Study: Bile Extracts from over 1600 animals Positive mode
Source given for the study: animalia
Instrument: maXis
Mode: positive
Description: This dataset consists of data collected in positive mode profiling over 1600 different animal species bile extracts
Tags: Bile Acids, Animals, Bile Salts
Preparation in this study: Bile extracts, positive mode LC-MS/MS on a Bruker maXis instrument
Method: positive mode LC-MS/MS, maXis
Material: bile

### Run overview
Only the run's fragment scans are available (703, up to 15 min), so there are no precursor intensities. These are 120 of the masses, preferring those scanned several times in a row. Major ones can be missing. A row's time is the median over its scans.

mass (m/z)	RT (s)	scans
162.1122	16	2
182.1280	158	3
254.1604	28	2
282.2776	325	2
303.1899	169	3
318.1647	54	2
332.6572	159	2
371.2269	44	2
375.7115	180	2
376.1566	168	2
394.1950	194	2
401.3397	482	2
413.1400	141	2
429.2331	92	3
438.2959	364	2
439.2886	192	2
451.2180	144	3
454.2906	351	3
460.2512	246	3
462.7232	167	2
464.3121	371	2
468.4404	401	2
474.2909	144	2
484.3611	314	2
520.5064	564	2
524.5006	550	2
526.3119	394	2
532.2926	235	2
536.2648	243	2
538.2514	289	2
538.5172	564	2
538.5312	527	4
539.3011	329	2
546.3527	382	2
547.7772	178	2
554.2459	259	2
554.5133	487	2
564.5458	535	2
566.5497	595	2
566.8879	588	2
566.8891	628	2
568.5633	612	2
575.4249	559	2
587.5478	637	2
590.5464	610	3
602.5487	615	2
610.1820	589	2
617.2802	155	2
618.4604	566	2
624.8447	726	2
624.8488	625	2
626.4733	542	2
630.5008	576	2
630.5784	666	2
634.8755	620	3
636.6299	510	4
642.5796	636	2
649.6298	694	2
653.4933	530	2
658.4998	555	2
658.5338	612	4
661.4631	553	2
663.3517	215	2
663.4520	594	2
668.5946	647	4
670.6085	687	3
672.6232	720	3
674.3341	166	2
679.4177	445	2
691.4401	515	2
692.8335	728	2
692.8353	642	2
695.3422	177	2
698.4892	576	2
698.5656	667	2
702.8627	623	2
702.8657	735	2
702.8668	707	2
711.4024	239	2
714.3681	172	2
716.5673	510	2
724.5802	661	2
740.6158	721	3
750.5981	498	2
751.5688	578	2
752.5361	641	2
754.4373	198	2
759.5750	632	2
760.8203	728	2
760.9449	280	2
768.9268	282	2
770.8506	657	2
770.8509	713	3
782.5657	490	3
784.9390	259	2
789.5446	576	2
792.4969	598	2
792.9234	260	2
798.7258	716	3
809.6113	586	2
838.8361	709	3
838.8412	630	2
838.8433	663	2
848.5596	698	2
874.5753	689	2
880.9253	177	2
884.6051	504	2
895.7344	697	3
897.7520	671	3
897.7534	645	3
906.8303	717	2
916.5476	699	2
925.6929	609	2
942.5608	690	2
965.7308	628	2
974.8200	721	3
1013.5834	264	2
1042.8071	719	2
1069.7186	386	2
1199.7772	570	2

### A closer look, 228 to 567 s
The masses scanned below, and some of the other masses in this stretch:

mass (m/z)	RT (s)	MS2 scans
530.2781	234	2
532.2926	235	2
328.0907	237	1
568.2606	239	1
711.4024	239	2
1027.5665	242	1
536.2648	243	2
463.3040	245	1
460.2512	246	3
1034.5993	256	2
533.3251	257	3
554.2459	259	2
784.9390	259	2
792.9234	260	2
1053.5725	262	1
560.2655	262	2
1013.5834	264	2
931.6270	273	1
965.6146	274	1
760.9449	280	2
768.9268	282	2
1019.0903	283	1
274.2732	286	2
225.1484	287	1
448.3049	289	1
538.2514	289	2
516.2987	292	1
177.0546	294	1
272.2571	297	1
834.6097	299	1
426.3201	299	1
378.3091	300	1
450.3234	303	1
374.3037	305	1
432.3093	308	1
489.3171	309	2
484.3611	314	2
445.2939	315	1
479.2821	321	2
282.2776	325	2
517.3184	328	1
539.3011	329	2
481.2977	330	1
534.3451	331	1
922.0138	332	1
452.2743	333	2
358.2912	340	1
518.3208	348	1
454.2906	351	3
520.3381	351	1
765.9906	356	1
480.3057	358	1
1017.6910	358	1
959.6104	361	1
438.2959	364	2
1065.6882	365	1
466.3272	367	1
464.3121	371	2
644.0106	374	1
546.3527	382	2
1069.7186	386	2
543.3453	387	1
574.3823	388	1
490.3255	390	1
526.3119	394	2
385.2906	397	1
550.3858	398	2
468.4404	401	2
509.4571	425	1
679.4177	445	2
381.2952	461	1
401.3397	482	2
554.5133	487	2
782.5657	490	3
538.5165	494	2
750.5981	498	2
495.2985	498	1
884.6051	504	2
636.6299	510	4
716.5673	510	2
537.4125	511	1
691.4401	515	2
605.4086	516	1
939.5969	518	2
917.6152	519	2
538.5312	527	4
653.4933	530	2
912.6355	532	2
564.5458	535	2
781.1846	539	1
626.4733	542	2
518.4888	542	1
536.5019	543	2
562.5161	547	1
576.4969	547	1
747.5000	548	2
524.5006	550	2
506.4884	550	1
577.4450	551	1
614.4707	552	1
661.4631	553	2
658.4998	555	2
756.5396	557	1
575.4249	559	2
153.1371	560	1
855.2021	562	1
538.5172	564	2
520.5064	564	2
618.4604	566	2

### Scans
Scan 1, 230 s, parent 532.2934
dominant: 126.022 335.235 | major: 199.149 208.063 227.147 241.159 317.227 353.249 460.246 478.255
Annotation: Likely formula C26H45NO8S ([M+H]+, ion C26H46NO8S+). Class: Steroids and steroid derivatives.
Peak formulas, by exact mass:
  126.022: C2H8NO3S+
  199.149: C15H19+
  208.063: C7H14NO4S+
  227.147: C13H23OS+
  335.235: C24H31O+
Candidates for C26H45NO8S [M+H]+, with the chance of each:
  CC(CCC(=O)NCCS(=O)(=O)O)C1CCC2(O)C3C(O)CC4CC(O)CC(O)C4(C)C3CCC12C 4%
  CC(CCC(=O)NCCS(=O)(=O)O)C1CCC2C3C(O)C(O)C4CC(O)CCC4(C)C3CC(O)C12C (in silico) 3%
  CC(CCC(=O)NCCS(=O)(=O)O)C1CCC2C3C(O)CC4CC(O)CC(O)C4(C)C3CC(O)C12C (in silico) 3%
  something else 90%

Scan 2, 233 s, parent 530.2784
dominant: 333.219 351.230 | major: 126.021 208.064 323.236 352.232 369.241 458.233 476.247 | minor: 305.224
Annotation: Level 3: related to the [M+H]+ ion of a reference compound, CC(CCC(=O)NCCS(=O)(=O)O)C1CCC2C3C(O)CC4CC(=O)CCC4(C)C3CC(O)C12C, with +O (+15.9949 Da). So [M+H]+ of C26H43NO8S. The link is tentative.
Peak formulas, by exact mass:
  126.021: C2H8NO3S+
  208.064: C7H14NO4S+
  333.219: C24H29O+
  351.230: C24H31O2+
  476.247: C26H38NO5S+

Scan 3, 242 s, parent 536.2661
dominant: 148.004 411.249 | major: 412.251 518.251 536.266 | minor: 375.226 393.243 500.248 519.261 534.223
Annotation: [M+Na]+ of C26H43NO7S; a weak lead is CC(CCC(=O)NCCS(=O)(=O)O)C1CCC2C3C(O)CC4CC(O)CCC4(C)C3CC(=O)C12C or something close to it. Class: Steroids and steroid derivatives.
Peak formulas, by exact mass:
  148.004: C2H7NNaO3S+
  518.251: C26H41NNaO6S+
  536.266: C26H43NNaO7S+ (precursor)

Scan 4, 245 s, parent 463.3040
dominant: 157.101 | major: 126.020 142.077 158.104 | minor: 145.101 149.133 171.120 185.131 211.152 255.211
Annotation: Composition C27H43O6+; not identified further.
Peak formulas, by exact mass:
  145.101: C11H13+
  157.101: C12H13+
  185.131: C14H17+
  255.211: C19H27+

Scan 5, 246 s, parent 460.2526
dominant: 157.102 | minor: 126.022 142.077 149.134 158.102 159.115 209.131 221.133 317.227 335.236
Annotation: Low-mass fragments fit 157.102 C12H13+.

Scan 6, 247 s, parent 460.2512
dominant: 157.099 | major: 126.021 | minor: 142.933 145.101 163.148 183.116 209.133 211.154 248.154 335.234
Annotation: Tentative composition C26H38NO4S+. This ion alone may not settle the call.
Peak formulas, by exact mass:
  126.021: C2H8NO3S+
  145.101: C11H13+
  157.099: C12H13+
  163.148: C12H19+
  183.116: C14H15+
  209.133: C16H17+
  335.234: C24H31O+

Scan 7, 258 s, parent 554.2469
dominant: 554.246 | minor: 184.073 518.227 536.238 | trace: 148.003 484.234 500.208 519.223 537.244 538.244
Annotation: Precursor loses H2O to 536.238, 2 H2O to 518.227.

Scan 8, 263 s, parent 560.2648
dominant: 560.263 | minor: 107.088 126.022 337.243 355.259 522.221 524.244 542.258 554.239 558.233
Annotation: Precursor loses 2 H2O to 524.244.

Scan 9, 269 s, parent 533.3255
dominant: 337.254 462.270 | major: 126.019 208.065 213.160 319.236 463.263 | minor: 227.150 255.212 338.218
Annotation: C26H45NO7S, [M+NH4]+: Taurocholic acid or an isomer (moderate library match). CC(CCC(=O)NCCS(=O)(=O)O)C1CCC2C3C(O)CC4CC(O)CCC4(C)C3CC(O)C12C. (Steroids and steroid derivatives).
Peak formulas, by exact mass:
  126.019: C5H4NO3+
  213.160: C11H21N2O2+

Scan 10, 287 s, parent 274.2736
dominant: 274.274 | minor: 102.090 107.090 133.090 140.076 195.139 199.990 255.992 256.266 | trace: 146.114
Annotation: Composition C16H36NO2+; not identified further. A better scan would help confirm this.

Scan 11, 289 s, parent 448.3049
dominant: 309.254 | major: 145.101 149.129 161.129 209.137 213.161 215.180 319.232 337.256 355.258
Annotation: Likely formula C26H41NO5 ([M+H]+, ion C26H42NO5+). Class: Steroids and steroid derivatives. A better scan would help confirm this.
Peak formulas, by exact mass:
  145.101: C11H13+
  209.137: C9H21O5+
  215.180: C16H23+
  309.254: C23H33+
Candidates for C26H41NO5 [M+H]+, with the chance of each:
  7-oxo-glycolithocholate, CC(CCC(=O)NCC(=O)O)C1CCC2C3C(=O)CC4CC(O)CCC4(C)C3CCC12C 10%
  CC(CCC(=O)NCC(=O)O)C1CCC2C3CC(=O)C4CC(O)CCC4(C)C3CCC12C (in silico) 5%
  something else 85%

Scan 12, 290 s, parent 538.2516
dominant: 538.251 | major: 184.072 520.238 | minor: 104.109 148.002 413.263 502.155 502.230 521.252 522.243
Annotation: Ranked ion formulas (unconfirmed): C29H36N3O7+, score 0.31. Precursor loses H2O to 520.238, 2 H2O to 502.230.

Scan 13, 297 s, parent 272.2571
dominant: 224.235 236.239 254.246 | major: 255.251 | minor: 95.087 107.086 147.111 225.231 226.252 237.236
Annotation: Likely formula C16H33NO2 ([M+H]+, ion C16H34NO2+). A better scan would help confirm this.
Peak formulas, by exact mass:
  107.086: C8H11+
  224.235: C15H30N+
  226.252: C15H32N+
  254.246: C16H32NO+
Candidates for C16H33NO2 [M+H]+, with the chance of each:
  CCCCCCCCCCCCN1CCOC(O)C1 (in silico) 10%
  something else 90%

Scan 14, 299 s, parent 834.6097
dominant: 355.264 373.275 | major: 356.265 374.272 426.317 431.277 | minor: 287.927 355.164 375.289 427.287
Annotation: Tentative composition C48H84NO10+. This ion alone may not settle the call.
Peak formulas, by exact mass:
  355.264: C24H35O2+
  375.289: C24H39O3+
  427.287: C20H43O9+
  431.277: C26H39O5+

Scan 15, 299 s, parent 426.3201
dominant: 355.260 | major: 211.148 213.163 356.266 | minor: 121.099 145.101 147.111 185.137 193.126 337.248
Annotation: Likely formula C24H40O5 ([M+NH4]+, ion C24H44NO5+). Class: Steroids and steroid derivatives.
Peak formulas, by exact mass:
  145.101: C11H13+
  211.148: C16H19+
  213.163: C16H21+
  355.260: C24H35O2+
Candidates for C24H40O5 [M+NH4]+, with the chance of each:
  Muricholic acid, CC(CCC(=O)O)C1CCC2C3C(O)C(O)C4CC(O)CCC4(C)C3CCC12C 24%
  cholic acid, CC(CCC(=O)O)C1CCC2C3C(O)CC4CC(O)CCC4(C)C3CC(O)C12C 8%
  1,3,12-Trihydroxycholan-24-oic acid, CC(CCC(=O)O)C1CCC2C3CCC4CC(O)CC(O)C4(C)C3CC(O)C12C 5%
  avicholic acid, CC(CCC(=O)O)C1C(O)CC2C3C(O)CC4CC(O)CCC4(C)C3CCC21C 4%
  CC(CCC(=O)O)C1CCC2C3C(O)CC4CCC(O)CC4(C)C3CC(O)C12C 4%
  something else 55%

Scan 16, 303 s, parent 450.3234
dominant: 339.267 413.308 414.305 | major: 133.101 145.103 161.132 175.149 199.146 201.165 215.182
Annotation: Composition C26H44NO5+; not identified further. A better scan would help confirm this.

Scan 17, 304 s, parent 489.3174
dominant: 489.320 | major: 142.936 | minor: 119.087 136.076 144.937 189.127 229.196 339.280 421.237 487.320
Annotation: Tentative composition C27H46NaO6+. A better scan would help confirm this.

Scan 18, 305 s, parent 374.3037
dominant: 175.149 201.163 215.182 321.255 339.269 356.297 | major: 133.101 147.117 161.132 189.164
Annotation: Tentative composition C24H40NO2+.
Peak formulas, by exact mass:
  133.101: C10H13+
  147.117: C11H15+
  161.132: C12H17+
  189.164: C14H21+
  201.163: C15H21+
  321.255: C24H33+
  339.269: C24H35O+
Candidates, with the chance of each:
  CC(CCC(N)=O)C1CCC2C3CC=C4CC(O)CCC4(C)C3CCC12C as [M+H]+ 18%
  CC(CCC(N)=O)C1CCC2C3C(O)CC4CC(O)CCC4(C)C3CCC12C as [M+H-H2O]+ 5%
  CC(CCC(N)=O)C1CCC2C3CC(O)C4CC(O)CCC4(C)C3CCC12C as [M+H-H2O]+ (in silico) 4%
  something else 73%

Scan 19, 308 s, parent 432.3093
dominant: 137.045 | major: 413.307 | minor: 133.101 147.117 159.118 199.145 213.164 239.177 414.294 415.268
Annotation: [M+H-H2O]+ of C26H43NO5: Glycoursodeoxycholic acid, CC(CCC(=O)NCC(=O)O)C1CCC2C3C(O)CC4CC(O)CCC4(C)C3CCC12C, or an isomer much like it. Class: Steroids and steroid derivatives.
Peak formulas, by exact mass:
  133.101: C10H13+
  147.117: C11H15+
  213.164: C16H21+
  239.177: C18H23+
Candidates, with the chance of each:
  Glycoursodeoxycholic acid, CC(CCC(=O)NCC(=O)O)C1CCC2C3C(O)CC4CC(O)CCC4(C)C3CCC12C as [M+H-H2O]+ 20%
  CC(CCC(=O)NCC(=O)O)C1CCC2C3CC=C4CC(O)CCC4(C)C3CCC12C as [M+H]+ 8%
  Glycohyodeoxycholic acid, CC(CCC(=O)NCC(=O)O)C1CCC2C3CC(O)C4CC(O)CCC4(C)C3CCC12C as [M+H-H2O]+ 7%
  glycodeoxycholic acid, CC(CCC(=O)NCC(=O)O)C1CCC2C3CCC4CC(O)CCC4(C)C3CC(O)C12C as [M+H-H2O]+ 6%
  CC(CCC(=O)NCOC=O)C1CCC2C3C(O)CC4CC(O)CCC4(C)C3CCC12C as [M+H-H2O]+ 4%
  something else 55%

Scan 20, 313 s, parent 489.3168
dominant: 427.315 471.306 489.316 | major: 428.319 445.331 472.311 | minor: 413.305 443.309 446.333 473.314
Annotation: Likely formula C27H46O6 ([M+Na]+, ion C27H46NaO6+). Class: Steroids and steroid derivatives.
Peak formulas, by exact mass:
  413.305: C27H41O3+
  427.315: C26H44NaO3+
  443.309: C26H44NaO4+
  445.331: C26H46NaO4+
  471.306: C27H44NaO5+
  489.316: C27H46NaO6+ (precursor)
Candidates for C27H46O6 [M+Na]+, with the chance of each:
  CC(CCC(O)C(C)C(=O)O)C1CCC2C3C(O)CC4CC(O)CCC4(C)C3CC(O)C12C 7%
  CC(CCCC(C)(O)C(=O)O)C1CCC2C3C(O)CC4CC(O)CCC4(C)C3CC(O)C12C 5%
  something else 88%

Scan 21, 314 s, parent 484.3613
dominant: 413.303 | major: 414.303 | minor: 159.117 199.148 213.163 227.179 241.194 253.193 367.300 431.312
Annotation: Likely formula C27H46O6 ([M+NH4]+, ion C27H50NO6+). Class: Steroids and steroid derivatives.
Peak formulas, by exact mass:
  159.117: C12H15+
  199.148: C15H19+
  213.163: C16H21+
  227.179: C17H23+
  241.194: C18H25+
  253.193: C19H25+
  367.300: C26H39O+
  413.303: C27H41O3+
  431.312: C27H43O4+
Candidates for C27H46O6 [M+NH4]+, with the chance of each:
  CC(CCCC(C)(O)C(=O)O)C1CCC2C3C(O)CC4CC(O)CCC4(C)C3CC(O)C12C 18%
  CC(CCCC(CO)C(=O)O)C1CCC2C3C(O)CC4CC(O)CCC4(C)C3CC(O)C12C 9%
  CC(CCC(O)C(C)C(=O)O)C1CCC2C3C(O)CC4CC(O)CCC4(C)C3CC(O)C12C 7%
  something else 66%

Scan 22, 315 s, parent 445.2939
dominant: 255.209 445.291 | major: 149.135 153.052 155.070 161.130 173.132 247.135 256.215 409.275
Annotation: Likely formula C27H40O5 ([M+H]+, ion C27H41O5+). Class: Steroids and steroid derivatives.
Peak formulas, by exact mass:
  155.070: C8H11O3+
  173.132: C13H17+
  255.209: C19H27+
  445.291: C27H41O5+ (precursor)
Candidates for C27H40O5 [M+H]+, with the chance of each:
  Cc1c(O)cc(C(C)C2CCC3C4C(O)CC5CC(O)CCC5(C)C4CCC23C)oc1=O (in silico) 15%
  Cc1c(O)cc(C(C)C2CCC3C4CC(O)C5CC(O)CCC5(C)C4CCC23C)oc1=O (in silico) 5%
  something else 80%

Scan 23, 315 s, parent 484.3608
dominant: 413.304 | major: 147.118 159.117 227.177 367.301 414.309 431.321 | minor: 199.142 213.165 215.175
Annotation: Likely formula C27H46O6 ([M+NH4]+, ion C27H50NO6+). Class: Steroids and steroid derivatives.
Peak formulas, by exact mass:
  159.117: C12H15+
  227.177: C17H23+
  367.301: C26H39O+
  413.304: C27H41O3+
Candidates for C27H46O6 [M+NH4]+, with the chance of each:
  CC(CCC(O)C(C)C(=O)O)C1CCC2C3C(O)CC4CC(O)CCC4(C)C3CC(O)C12C 22%
  CC(CC(O)CC(C)C1CCC2C3C(O)CC4CC(O)CCC4(C)C3CC(O)C12C)C(=O)O 7%
  CC(CCCC(CO)C(=O)O)C1CCC2C3C(O)CC4CC(O)CCC4(C)C3CC(O)C12C 7%
  CCC1C(O)C2C(CC(O)C3(C)C(C(C)CC(CO)C(=O)O)CCC23)C2(C)CCC(O)CC12 5%
  COCCOC(=O)CCC(C)C1CCC2C3C(O)CC4CC(O)CCC4(C)C3CC(O)C12C 4%
  something else 55%

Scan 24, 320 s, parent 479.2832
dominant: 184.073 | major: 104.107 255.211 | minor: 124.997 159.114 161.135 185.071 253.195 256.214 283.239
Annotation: Low-mass fragments fit 104.107 C5H14NO+.

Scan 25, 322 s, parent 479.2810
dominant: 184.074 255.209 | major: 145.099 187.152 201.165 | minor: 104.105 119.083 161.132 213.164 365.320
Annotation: Low-mass fragments fit 161.132 C12H17+.

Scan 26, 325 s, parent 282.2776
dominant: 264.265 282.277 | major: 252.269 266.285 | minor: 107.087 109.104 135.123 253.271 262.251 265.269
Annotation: Composition C18H36NO+; not identified further. A better scan would help confirm this.
Peak formulas, by exact mass:
  252.269: C17H34N+
  264.265: C18H34N+
  282.277: C18H36NO+ (precursor)

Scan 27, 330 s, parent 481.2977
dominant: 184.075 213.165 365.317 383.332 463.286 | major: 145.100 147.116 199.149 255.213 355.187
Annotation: Precursor loses H2O to 463.286. Low-mass fragments fit 147.116 C11H15+.

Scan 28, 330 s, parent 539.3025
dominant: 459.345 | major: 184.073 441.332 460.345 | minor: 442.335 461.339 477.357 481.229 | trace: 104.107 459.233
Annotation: Likely formula C27H48O7S ([M+Na]+, ion C27H48NaO7S+). Class: Steroids and steroid derivatives.
Peak formulas, by exact mass:
  441.332: C27H46NaO3+
  459.345: C27H48NaO4+

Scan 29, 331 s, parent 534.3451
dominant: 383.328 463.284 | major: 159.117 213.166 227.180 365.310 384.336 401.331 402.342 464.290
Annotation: Comes out with scan 28, and the two masses fit one molecule, C27H48O7S, as [M+Na]+ there and [M+NH4]+ here. The ion is then C27H52NO7S+.
Peak formulas, by exact mass:
  159.117: C12H15+
  213.166: C13H25S+
  227.180: C17H23+
  463.284: C27H43O4S+

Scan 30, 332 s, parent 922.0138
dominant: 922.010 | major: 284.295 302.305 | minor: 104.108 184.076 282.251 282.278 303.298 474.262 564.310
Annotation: Unassigned.

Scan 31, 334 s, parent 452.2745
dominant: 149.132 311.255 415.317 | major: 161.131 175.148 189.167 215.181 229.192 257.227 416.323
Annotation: Composition C21H43NO7P+; not identified further. Class: Glycerophospholipids. A better scan would help confirm this.
Peak formulas, by exact mass:
  149.132: C11H17+
  161.131: C12H17+
  175.148: C13H19+
  257.227: C19H29+
  311.255: C19H35O3+

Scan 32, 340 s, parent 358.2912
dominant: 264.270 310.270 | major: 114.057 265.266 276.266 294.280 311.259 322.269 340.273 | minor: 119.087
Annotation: Tentative composition C20H40NO4+. A better scan would help confirm this.

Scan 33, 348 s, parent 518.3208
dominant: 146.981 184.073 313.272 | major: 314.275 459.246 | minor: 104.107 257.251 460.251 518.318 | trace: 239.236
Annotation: A weak lead: LPC 16:0, C24H50NO7P, [M+Na]+.
Peak formulas, by exact mass:
  104.107: C5H14NO+
  146.981: C2H5NaO4P+
  313.272: C19H37O3+
  459.246: C21H41NaO7P+
  518.318: C24H50NNaO7P+ (precursor)

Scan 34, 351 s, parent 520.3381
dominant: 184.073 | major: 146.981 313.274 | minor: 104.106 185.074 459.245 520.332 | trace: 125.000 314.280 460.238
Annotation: A weak lead: LPC 18:2, C26H50NO7P, [M+H]+.
Peak formulas, by exact mass:
  104.106: C5H14NO+
  184.073: C5H15NO4P+
  313.274: C19H37O3+
  520.332: C26H51NO7P+ (precursor)

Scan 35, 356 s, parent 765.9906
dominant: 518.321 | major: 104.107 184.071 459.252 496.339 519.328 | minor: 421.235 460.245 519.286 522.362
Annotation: Low-mass fragments fit 104.107 C5H14NO+.

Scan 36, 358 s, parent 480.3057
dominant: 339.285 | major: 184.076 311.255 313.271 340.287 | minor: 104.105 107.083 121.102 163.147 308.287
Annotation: Composition C23H47NO7P+; not identified further.

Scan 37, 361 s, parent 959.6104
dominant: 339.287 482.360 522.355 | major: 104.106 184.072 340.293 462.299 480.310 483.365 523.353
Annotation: Tentative composition C46H93N2O14P2+. Class: Glycerophospholipids.
Peak formulas, by exact mass:
  104.106: C5H14NO+
  184.072: C5H15NO4P+
  339.287: C21H39O3+

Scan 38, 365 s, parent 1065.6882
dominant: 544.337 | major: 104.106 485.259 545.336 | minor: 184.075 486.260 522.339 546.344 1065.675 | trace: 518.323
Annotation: Composition C52H104N2NaO14P2+; not identified further. Some main peaks are unassigned, so the spectrum may be mixed.

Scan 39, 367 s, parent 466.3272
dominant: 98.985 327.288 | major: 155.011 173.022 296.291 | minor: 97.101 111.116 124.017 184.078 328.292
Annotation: Likely formula C23H48NO6P ([M+H]+, ion C23H49NO6P+). Class: Glycerophospholipids.
Peak formulas, by exact mass:
  97.101: C7H13+
  98.985: H4O4P+
  111.116: C8H15+
  296.291: C19H38NO+
  327.288: C20H39O3+

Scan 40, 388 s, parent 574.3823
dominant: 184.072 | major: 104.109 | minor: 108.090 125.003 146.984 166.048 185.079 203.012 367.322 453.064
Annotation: Likely formula C30H56NO7P ([M+H]+, ion C30H57NO7P+). Class: Glycerophospholipids.
Peak formulas, by exact mass:
  146.984: C4H4O4P+
  184.072: C5H15NO4P+
  185.079: C9H13O4+

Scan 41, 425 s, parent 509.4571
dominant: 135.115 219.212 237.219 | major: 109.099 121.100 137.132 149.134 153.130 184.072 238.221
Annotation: Composition C32H61O4+; not identified further. Class: Fatty Acyls.
Peak formulas, by exact mass:
  109.099: C8H13+
  121.100: C9H13+
  135.115: C10H15+
  137.132: C10H17+
  237.219: C16H29O+

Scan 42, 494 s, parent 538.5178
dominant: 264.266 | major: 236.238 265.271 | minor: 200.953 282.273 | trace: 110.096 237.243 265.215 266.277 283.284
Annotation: Likely formula C34H67NO3 ([M+H]+, ion C34H68NO3+). Class: Sphingolipids.
Peak formulas, by exact mass:
  236.238: C16H30N+
  264.266: C18H34N+

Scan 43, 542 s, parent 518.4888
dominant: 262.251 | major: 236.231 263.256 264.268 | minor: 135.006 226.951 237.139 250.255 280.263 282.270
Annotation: Likely formula C34H65NO3 ([M+H-H2O]+, ion C34H64NO2+).
Peak formulas, by exact mass:
  262.251: C18H32N+
  264.268: C18H34N+
  280.263: C18H34NO+

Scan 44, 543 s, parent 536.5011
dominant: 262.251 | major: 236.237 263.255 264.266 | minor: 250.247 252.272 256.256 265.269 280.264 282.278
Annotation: Elutes with scan 43, and the two masses fit one molecule, C34H65NO3, as [M+H-H2O]+ there and [M+H]+ here. Level 3: Cer 34:2;O2 | C34H65NO3 | [M+H]+.
Peak formulas, by exact mass:
  236.237: C16H30N+
  262.251: C18H32N+
  264.266: C18H34N+
  280.264: C18H34NO+
  282.278: C18H36NO+

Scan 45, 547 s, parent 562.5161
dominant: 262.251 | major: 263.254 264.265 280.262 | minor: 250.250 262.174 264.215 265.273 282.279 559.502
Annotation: Level 3: Cer 36:3;O2 | C36H67NO3 | [M+H]+.
Peak formulas, by exact mass:
  250.250: C17H32N+
  262.251: C18H32N+
  280.262: C18H34NO+
  282.279: C18H36NO+

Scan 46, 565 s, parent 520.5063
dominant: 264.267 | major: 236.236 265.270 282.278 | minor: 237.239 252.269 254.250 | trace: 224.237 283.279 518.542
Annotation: Lipid: Cer 34:1;O2 (C34H67NO3, [M+H-H2O]+).
Peak formulas, by exact mass:
  236.236: C16H30N+
  252.269: C17H34N+
  264.267: C18H34N+
  282.278: C18H36NO+

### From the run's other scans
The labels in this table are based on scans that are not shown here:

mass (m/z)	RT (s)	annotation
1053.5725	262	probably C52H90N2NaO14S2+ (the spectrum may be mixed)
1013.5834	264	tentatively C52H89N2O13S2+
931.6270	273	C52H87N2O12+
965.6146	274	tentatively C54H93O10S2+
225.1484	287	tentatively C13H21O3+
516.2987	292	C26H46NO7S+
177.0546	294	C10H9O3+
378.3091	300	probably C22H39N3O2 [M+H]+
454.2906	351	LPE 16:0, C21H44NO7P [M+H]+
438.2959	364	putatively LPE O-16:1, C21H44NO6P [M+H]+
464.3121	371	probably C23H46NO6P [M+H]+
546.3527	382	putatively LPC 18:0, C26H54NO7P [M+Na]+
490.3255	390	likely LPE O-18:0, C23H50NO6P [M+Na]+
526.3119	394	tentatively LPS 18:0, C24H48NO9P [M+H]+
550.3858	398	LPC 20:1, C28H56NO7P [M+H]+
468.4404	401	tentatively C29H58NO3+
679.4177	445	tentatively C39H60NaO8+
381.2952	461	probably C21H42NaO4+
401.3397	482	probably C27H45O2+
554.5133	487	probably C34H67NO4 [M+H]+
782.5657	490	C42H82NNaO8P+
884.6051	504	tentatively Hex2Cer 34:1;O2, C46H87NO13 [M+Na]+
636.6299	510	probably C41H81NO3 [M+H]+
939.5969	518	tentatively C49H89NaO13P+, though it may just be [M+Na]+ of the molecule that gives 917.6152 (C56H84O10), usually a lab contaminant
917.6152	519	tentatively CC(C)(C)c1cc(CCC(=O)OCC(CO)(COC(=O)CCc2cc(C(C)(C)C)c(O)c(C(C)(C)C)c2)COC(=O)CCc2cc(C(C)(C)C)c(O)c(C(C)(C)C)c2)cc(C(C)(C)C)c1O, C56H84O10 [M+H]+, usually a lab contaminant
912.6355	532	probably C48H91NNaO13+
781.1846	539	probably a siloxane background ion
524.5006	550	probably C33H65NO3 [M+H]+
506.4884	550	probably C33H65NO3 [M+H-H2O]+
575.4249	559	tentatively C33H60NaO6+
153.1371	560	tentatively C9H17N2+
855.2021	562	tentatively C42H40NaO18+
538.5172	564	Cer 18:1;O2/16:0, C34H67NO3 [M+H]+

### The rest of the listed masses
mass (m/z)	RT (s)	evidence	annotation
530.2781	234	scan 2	probably C26H43NO8S [M+H]+
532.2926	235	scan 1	probably C26H45NO8S [M+H]+
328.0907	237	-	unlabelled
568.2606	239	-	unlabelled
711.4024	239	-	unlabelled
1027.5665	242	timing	probably [2M+H]+ of the molecule that gives 536.2648 (C26H43NO7S)
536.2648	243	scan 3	tentatively CC(CCC(=O)NCCS(=O)(=O)O)C1CCC2C3C(O)CC4CC(O)CCC4(C)C3CC(=O)C12C or an isomer, C26H43NO7S [M+Na]+
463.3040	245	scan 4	C27H43O6+
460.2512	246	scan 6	tentatively C26H38NO4S+
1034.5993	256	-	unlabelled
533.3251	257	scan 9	tentatively Taurocholic acid or an isomer, C26H45NO7S [M+NH4]+
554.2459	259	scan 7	unlabelled
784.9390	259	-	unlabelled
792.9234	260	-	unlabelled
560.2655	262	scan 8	unlabelled
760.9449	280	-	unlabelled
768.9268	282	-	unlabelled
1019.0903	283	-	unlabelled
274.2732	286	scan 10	probably C16H36NO2+
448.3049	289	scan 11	probably C26H41NO5 [M+H]+
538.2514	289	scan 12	unlabelled
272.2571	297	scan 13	probably C16H33NO2 [M+H]+
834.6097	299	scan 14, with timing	probably [2M+NH4]+ of the molecule that gives 426.3201 (C24H40O5)
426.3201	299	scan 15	probably C24H40O5 [M+NH4]+
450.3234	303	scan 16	probably C26H44NO5+
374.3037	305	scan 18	tentatively C24H40NO2+
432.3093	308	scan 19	Glycoursodeoxycholic acid or an isomer, C26H43NO5 [M+H-H2O]+
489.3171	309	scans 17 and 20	probably C27H46O6 [M+Na]+
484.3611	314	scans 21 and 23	probably C27H46O6 [M+NH4]+
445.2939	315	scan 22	probably C27H40O5 [M+H]+
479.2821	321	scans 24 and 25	unlabelled
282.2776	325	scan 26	probably C18H36NO+
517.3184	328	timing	probably [M+H]+ of the molecule that gives 539.3011 (C27H48O7S)
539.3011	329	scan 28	probably C27H48O7S [M+Na]+
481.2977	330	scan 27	unlabelled
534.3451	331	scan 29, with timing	probably [M+NH4]+ of the molecule that gives 539.3011 (C27H48O7S)
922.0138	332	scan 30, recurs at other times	unlabelled (perhaps background, or a peak's tail)
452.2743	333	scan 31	probably C21H43NO7P+
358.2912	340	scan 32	tentatively C20H40NO4+
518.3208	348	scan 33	tentatively LPC 16:0, C24H50NO7P [M+Na]+
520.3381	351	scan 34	tentatively LPC 18:2, C26H50NO7P [M+H]+
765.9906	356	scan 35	unlabelled
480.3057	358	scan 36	probably C23H47NO7P+
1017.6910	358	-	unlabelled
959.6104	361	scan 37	tentatively C46H93N2O14P2+
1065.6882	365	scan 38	probably C52H104N2NaO14P2+ (the spectrum may be mixed)
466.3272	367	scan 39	probably C23H48NO6P [M+H]+
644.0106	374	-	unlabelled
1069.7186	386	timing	probably [2M+Na]+ of the molecule that gives 546.3527 (putatively LPC 18:0)
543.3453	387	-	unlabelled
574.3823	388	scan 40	probably C30H56NO7P [M+H]+
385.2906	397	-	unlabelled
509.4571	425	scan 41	C32H61O4+
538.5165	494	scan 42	probably C34H67NO3 [M+H]+
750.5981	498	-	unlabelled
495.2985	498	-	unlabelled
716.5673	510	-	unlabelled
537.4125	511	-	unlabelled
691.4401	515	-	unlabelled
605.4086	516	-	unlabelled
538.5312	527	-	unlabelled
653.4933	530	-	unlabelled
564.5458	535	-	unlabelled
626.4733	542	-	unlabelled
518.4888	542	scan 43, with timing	probably [M+H-H2O]+ of the molecule that gives 536.5019 (Cer 34:2;O2)
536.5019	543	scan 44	Cer 34:2;O2, C34H65NO3 [M+H]+
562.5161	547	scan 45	Cer 36:3;O2, C36H67NO3 [M+H]+
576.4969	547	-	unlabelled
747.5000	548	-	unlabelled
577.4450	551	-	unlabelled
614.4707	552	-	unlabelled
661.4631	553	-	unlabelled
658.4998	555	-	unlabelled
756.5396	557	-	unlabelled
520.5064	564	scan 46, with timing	probably [M+H-H2O]+ of the molecule that gives 538.5172 (Cer 18:1;O2/16:0)
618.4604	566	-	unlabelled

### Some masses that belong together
- At 243 s, 2 masses probably come from one molecule, tentatively CC(CCC(=O)NCCS(=O)(=O)O)C1CCC2C3C(O)CC4CC(O)CCC4(C)C3CC(=O)C12C or an isomer (C26H43NO7S): 536.2648 [M+Na]+ and 1027.5665 [2M+H]+.
- At 299 s, 2 masses probably come from one molecule, C24H40O5: 426.3201 [M+NH4]+ and 834.6097 [2M+NH4]+.
- At 329 s, 3 masses probably come from one molecule, C27H48O7S: 539.3011 [M+Na]+, 517.3184 [M+H]+ and 534.3451 [M+NH4]+.
- At 382 s, 2 masses probably come from one molecule, putatively LPC 18:0 (C26H54NO7P): 546.3527 [M+Na]+ and 1069.7186 [2M+Na]+.
- At 543 s, 2 masses probably come from one molecule, Cer 34:2;O2 (C34H65NO3): 536.5019 [M+H]+ and 518.4888 [M+H-H2O]+.
- At 564 s, 2 masses probably come from one molecule, Cer 18:1;O2/16:0 (C34H67NO3): 538.5172 [M+H]+ and 520.5064 [M+H-H2O]+.